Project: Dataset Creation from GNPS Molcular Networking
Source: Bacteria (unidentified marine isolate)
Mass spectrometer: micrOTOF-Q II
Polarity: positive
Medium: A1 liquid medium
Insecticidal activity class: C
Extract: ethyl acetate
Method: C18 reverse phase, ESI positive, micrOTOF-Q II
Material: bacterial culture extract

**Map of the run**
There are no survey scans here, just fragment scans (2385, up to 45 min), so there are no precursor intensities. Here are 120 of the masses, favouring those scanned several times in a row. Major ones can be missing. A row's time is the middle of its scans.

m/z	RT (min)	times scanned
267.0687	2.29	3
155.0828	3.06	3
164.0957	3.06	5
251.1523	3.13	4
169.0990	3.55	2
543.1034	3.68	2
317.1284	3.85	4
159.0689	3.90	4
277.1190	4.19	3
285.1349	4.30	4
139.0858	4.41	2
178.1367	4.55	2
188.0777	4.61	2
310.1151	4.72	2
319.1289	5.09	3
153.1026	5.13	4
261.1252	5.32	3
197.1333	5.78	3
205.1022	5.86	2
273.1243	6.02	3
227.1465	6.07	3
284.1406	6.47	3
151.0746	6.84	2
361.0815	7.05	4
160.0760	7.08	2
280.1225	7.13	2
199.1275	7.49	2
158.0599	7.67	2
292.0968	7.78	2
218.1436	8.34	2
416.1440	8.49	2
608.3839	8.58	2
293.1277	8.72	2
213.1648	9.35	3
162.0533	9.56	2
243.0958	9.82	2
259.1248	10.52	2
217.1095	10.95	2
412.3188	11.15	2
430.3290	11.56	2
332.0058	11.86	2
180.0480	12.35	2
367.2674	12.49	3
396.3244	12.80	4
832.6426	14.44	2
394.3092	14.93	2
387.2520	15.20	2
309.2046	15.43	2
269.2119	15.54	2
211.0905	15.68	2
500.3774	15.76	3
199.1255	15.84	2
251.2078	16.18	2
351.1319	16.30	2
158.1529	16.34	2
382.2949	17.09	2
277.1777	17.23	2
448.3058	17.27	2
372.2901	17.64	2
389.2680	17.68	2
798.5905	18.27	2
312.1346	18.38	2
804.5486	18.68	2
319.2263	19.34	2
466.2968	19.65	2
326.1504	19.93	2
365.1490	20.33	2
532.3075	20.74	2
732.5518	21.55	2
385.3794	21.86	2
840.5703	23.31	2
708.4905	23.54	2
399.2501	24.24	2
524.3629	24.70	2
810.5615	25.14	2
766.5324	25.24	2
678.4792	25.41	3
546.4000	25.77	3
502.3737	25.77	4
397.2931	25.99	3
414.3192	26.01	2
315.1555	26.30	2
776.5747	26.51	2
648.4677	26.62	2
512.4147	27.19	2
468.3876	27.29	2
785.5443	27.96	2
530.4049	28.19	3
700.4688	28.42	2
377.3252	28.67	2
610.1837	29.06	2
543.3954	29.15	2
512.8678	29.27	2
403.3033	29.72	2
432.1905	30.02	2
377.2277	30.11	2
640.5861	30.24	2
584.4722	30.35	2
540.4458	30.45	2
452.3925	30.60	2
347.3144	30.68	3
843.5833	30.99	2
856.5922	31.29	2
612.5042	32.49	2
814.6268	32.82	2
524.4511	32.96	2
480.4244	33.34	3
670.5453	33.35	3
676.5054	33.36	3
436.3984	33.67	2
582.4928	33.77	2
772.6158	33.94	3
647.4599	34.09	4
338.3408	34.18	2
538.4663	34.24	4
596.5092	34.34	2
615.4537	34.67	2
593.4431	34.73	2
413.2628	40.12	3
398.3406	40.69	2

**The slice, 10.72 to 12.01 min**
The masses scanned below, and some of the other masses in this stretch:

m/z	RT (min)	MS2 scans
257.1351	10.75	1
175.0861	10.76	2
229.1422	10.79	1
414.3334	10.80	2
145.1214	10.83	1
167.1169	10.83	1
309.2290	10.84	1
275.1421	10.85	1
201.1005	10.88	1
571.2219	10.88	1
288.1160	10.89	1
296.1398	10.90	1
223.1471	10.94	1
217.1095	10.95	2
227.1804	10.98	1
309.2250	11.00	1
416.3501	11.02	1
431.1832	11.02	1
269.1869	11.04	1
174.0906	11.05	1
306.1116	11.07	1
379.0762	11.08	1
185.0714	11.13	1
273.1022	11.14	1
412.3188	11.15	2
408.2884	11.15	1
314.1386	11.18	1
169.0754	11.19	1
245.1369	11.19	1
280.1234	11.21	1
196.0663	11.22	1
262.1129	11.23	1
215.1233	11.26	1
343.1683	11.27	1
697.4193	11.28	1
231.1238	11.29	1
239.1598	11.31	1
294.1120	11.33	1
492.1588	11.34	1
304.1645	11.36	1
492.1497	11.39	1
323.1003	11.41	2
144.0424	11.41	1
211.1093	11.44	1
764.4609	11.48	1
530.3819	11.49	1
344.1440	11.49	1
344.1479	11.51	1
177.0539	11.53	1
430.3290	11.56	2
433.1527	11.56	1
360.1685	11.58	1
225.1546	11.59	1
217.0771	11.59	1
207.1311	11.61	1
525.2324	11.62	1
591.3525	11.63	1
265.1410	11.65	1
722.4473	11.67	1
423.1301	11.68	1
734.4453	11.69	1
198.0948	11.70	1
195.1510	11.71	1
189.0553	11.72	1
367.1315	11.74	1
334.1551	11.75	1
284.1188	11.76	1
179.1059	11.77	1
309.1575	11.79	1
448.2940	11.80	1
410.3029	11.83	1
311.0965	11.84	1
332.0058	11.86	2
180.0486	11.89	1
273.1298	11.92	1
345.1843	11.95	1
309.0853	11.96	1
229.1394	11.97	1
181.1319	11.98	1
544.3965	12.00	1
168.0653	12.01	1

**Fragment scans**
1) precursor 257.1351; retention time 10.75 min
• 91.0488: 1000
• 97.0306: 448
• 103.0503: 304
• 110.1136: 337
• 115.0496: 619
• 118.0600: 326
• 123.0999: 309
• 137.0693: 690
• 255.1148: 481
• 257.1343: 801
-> No confident formula. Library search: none.

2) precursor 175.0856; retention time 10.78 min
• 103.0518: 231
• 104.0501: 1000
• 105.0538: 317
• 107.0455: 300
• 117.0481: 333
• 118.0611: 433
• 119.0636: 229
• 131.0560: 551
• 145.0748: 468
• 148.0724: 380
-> Neutral losses: CH2O to 145.0748. By mass alone: 104.0501 C7H6N+. No confident formula. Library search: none.

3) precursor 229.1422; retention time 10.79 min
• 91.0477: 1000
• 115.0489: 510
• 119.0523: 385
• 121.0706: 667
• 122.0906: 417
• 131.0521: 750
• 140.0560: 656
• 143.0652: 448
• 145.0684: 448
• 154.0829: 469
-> No confident formula. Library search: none.

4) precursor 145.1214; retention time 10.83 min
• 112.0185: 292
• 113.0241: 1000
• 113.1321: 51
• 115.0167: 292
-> Ion formula probably C8H17O2+. Some main peaks are unassigned, so the spectrum may be mixed.

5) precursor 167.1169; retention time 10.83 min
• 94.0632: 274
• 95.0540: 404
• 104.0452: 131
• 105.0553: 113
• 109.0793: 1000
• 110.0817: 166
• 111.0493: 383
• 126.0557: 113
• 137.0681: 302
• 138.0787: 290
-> Ion formula probably C9H15N2O+. This scan alone may not settle the call. Some main peaks are unassigned, so the spectrum may be mixed.

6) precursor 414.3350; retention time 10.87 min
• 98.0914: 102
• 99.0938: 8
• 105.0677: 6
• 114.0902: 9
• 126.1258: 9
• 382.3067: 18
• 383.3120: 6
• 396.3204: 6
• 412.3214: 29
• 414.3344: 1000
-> C27H44NO2+; most likely C27H43NO2 as [M+H]+. No structure assigned.

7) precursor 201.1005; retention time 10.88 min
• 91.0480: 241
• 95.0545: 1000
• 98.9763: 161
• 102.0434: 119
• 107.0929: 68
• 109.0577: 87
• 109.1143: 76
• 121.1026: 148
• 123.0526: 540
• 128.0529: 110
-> Neutral losses: C6H6 to 123.0526. No confident formula. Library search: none.

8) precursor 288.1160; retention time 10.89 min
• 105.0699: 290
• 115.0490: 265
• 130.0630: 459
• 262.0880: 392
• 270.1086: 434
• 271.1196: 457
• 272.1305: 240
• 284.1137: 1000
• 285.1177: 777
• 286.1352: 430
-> By mass alone: 115.0490 C4H7N2O2+, 105.0699 C8H9+. No confident formula. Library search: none.

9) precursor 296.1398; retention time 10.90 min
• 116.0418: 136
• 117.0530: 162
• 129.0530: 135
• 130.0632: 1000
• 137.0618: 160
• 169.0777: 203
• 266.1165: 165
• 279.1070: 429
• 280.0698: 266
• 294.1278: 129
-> C17H18N3O2+; most likely C17H17N3O2 as [M+H]+. No structure assigned. Some main peaks are unassigned, so the spectrum may be mixed.

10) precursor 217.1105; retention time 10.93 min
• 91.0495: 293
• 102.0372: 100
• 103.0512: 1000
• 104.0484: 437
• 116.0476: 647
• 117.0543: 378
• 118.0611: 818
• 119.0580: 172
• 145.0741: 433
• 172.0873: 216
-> Neutral losses: CH3NO to 172.0873. No confident formula. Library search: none.

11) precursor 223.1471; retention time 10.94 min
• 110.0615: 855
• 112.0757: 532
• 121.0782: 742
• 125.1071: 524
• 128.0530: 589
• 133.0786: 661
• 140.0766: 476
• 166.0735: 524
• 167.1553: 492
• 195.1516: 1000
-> Possibly a dimer of the ion at 112.0757. Neutral losses: CO to 195.1516. No confident formula. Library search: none.

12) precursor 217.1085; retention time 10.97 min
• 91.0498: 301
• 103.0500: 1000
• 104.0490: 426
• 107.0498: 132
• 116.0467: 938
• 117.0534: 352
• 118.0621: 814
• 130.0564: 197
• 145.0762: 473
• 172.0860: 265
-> Ion formula probably C11H13N4O+. This spectrum alone may not be enough to confirm it. Some main peaks are unassigned, so the spectrum may be mixed.

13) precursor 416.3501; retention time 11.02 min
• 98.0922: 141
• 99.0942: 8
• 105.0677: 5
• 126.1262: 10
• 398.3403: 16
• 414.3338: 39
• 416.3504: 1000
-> C27H46NO2+; most likely C27H45NO2 as [M+H]+. No structure assigned.

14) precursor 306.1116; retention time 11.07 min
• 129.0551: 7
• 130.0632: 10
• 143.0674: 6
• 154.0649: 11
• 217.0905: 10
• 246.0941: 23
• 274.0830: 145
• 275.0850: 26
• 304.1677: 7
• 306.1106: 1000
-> Ion formula probably C19H16NO3+. (p = 0.51).
Assigned peaks:
129.0551 C6H9O3+
154.0649 C11H8N+
274.0830 C18H12NO2+ (CH4O lost)
306.1106 C19H16NO3+ precursor

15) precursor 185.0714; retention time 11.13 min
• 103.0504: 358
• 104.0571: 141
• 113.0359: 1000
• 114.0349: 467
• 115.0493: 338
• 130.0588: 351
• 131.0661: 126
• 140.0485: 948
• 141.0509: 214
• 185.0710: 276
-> Ion formula probably C11H9N2O+. This spectrum alone may not be enough to confirm it. Some main peaks are unassigned, so the spectrum may be mixed.

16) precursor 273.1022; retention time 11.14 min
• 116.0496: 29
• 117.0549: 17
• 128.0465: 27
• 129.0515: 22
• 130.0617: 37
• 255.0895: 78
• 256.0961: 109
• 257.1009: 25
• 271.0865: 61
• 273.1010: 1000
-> Ion formula probably C18H13N2O+. This spectrum alone may not be enough to confirm it.

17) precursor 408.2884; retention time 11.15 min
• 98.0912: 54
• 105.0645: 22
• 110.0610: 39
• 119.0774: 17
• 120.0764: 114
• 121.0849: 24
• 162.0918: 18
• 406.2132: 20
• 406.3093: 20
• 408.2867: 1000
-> By mass alone: 121.0849 C5H13O3+, 105.0645 C3H9N2O2+. No confident formula. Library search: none.

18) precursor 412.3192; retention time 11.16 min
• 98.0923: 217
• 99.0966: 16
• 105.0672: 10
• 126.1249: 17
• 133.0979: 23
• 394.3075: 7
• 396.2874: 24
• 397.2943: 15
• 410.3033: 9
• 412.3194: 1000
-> Ion formula C27H42NO2+; adduct and structure open.

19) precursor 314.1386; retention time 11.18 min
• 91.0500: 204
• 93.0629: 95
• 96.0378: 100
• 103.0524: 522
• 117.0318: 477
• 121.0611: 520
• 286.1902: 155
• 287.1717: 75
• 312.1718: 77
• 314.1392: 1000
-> Ion formula C18H20NO4+; adduct and structure open.

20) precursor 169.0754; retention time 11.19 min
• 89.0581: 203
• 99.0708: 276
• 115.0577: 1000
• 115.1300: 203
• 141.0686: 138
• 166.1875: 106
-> Ion formula probably C11H9N2+. This scan alone may not settle the call. Some main peaks are unassigned, so the spectrum may be mixed.

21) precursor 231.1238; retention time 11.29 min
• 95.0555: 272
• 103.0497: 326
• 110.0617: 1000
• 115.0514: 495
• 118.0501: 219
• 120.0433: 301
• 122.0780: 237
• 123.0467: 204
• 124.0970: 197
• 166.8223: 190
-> No confident formula. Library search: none.

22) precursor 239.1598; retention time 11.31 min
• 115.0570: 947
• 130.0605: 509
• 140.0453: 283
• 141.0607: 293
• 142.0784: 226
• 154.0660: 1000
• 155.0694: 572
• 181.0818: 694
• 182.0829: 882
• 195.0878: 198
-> No confident formula. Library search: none.

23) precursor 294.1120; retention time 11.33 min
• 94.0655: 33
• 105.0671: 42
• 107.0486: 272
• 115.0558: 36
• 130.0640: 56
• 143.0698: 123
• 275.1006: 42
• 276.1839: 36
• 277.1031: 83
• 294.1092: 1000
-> By mass alone: 130.0640 C9H8N+, 94.0655 C6H8N+. Possible markers: 130.0640 (indole methylene). No confident formula. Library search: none.

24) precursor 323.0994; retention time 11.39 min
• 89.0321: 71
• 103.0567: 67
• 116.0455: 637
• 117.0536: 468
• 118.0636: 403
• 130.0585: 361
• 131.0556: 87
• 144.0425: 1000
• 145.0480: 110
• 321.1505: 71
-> By mass alone: 117.0536 C5H9O3+. Ranked ion formulas (unconfirmed): C13H15N4O6+ 0.10. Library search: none.

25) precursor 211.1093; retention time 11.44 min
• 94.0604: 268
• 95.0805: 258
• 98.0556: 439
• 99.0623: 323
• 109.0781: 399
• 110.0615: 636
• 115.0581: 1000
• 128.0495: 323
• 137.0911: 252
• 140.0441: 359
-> No confident formula. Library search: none.

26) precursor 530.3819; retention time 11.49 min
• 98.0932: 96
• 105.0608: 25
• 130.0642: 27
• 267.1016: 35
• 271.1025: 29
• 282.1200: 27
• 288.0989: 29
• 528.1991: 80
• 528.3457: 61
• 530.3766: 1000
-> By mass alone: 130.0642 C9H8N+. Possible markers: 130.0642 (indole methylene). No confident formula. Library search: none.

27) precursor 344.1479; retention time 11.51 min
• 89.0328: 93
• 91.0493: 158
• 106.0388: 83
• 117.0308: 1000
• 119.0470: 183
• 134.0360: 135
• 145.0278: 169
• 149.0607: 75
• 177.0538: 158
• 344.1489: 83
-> Ion formula probably C19H22NO5+. This scan alone may not settle the call. Some main peaks are unassigned, so the spectrum may be mixed.

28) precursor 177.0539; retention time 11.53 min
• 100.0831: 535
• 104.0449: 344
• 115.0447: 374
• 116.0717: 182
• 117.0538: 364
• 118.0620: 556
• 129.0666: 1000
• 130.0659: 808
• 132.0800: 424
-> No confident formula. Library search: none.

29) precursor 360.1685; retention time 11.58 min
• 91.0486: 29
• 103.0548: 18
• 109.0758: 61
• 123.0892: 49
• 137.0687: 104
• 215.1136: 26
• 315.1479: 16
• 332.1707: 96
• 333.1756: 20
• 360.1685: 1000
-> Ion formula probably C20H23N3NaO2+. (p = 0.51).
Assigned peaks:
91.0486 C2H7N2O2+
103.0548 C8H7+
109.0758 C6H9N2+
123.0892 C5H12N2Na+
137.0687 C5H10N2NaO+
215.1136 C11H16N2NaO+
332.1707 C19H23N3NaO+ (CO lost)
360.1685 C20H23N3NaO2+ precursor

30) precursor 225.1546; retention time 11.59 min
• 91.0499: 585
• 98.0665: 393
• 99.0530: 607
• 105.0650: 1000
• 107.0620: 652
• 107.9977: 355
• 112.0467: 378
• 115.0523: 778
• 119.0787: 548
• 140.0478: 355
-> By mass alone: 105.0650 C3H9N2O2+. No confident formula. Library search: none.

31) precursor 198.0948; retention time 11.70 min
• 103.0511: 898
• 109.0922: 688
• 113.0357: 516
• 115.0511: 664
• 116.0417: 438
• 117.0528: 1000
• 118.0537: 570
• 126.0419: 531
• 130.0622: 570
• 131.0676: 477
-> No confident formula. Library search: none.

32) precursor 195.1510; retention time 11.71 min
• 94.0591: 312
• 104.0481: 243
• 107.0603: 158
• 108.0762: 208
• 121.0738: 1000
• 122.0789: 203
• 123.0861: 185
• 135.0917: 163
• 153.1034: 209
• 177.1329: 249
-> Neutral losses: C3H6 to 153.1034. No confident formula. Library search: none.

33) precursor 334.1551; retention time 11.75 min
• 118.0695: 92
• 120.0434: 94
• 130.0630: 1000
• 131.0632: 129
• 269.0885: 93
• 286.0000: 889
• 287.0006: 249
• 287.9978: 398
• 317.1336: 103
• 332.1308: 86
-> Ion formula probably C20H20N3O2+. Some main peaks are unassigned, so the spectrum may be mixed.

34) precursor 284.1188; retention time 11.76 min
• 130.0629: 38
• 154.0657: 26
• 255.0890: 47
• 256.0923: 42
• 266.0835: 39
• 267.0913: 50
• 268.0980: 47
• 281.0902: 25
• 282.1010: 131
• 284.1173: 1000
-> C19H14N3+; most likely C19H13N3 as [M+H]+. No structure assigned.

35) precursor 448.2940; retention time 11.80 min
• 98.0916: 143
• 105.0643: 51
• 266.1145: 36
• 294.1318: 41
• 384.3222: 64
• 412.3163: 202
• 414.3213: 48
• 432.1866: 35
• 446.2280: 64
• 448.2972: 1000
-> Neutral losses: HCl to 412.3163. By mass alone: 105.0643 C3H9N2O2+. No confident formula. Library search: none.

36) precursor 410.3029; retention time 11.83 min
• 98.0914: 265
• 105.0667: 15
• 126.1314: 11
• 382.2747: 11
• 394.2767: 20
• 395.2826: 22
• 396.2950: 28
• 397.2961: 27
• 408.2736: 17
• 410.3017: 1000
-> C27H40NO2+; most likely C27H39NO2 as [M+H]+. No structure assigned.

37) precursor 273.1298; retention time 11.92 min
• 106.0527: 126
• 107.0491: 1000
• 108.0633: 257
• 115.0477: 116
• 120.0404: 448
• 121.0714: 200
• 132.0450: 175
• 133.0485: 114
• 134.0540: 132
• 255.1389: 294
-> No confident formula. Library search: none.

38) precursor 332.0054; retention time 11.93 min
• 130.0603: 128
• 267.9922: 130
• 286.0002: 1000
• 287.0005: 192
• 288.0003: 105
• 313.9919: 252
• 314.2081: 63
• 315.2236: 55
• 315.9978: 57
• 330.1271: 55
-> Neutral losses: H2O to 313.9919, CH2O2 to 286.0002. No confident formula. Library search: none.

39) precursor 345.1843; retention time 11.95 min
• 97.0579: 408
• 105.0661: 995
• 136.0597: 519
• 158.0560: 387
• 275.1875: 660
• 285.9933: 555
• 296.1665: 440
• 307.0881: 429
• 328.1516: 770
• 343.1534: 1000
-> No confident formula. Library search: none.

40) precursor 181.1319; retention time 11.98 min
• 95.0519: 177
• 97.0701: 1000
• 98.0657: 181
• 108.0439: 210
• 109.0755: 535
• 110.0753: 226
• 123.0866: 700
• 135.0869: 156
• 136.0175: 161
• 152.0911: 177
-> By mass alone: 109.0755 C6H9N2+. No confident formula. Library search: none.

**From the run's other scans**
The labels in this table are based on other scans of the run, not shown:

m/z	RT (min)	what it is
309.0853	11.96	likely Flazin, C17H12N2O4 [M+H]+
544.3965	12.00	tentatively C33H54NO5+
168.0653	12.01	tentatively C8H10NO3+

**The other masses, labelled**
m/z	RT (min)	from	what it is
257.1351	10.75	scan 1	unknown
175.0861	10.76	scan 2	unknown
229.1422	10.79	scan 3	unknown
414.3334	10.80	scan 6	probably C27H43NO2 [M+H]+
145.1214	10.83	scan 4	tentatively C8H17O2+ (the spectrum may be mixed)
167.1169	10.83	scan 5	tentatively C9H15N2O+ (the spectrum may be mixed)
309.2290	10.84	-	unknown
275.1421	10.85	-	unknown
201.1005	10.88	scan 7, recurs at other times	unknown (perhaps background, or a peak's tail)
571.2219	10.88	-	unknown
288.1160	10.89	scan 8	unknown
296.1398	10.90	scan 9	probably C17H17N3O2 [M+H]+ (the spectrum may be mixed)
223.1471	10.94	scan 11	unknown
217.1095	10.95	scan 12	tentatively C11H13N4O+ (the spectrum may be mixed)
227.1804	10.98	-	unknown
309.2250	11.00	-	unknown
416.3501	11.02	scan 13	probably C27H45NO2 [M+H]+
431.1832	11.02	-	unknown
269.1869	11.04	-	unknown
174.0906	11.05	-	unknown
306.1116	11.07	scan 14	tentatively C19H16NO3+
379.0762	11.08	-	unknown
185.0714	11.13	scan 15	tentatively C11H9N2O+ (the spectrum may be mixed)
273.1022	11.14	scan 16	tentatively C18H13N2O+
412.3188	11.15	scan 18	probably C27H42NO2+
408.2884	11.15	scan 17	unknown
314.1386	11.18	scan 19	probably C18H20NO4+
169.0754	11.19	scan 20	tentatively C11H9N2+ (the spectrum may be mixed)
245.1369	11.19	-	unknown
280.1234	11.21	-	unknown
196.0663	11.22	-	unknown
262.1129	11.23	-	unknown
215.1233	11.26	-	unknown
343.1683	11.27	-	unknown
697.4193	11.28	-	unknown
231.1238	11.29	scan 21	unknown
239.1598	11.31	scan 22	unknown
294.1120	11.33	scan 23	unknown
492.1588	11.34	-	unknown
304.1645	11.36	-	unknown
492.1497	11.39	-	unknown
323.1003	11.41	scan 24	unknown
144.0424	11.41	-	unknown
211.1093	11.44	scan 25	unknown
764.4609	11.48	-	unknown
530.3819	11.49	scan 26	unknown
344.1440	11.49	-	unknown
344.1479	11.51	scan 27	tentatively C19H22NO5+ (the spectrum may be mixed)
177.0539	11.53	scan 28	unknown
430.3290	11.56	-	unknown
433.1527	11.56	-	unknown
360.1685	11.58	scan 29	tentatively C20H23N3NaO2+
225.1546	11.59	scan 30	unknown
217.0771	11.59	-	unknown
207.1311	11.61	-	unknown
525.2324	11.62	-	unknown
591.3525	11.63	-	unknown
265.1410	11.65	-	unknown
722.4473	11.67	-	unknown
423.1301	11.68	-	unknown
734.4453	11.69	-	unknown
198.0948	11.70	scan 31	unknown
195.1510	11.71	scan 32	unknown
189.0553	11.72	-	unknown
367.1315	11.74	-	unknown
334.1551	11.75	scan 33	tentatively C20H20N3O2+ (the spectrum may be mixed)
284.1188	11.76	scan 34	probably C19H13N3 [M+H]+
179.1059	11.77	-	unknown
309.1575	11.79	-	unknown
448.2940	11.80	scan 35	unknown
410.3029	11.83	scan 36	probably C27H39NO2 [M+H]+
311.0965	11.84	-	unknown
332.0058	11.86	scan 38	unknown
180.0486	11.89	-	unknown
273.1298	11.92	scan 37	unknown
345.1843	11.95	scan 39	unknown
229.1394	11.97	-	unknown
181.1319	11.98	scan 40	unknown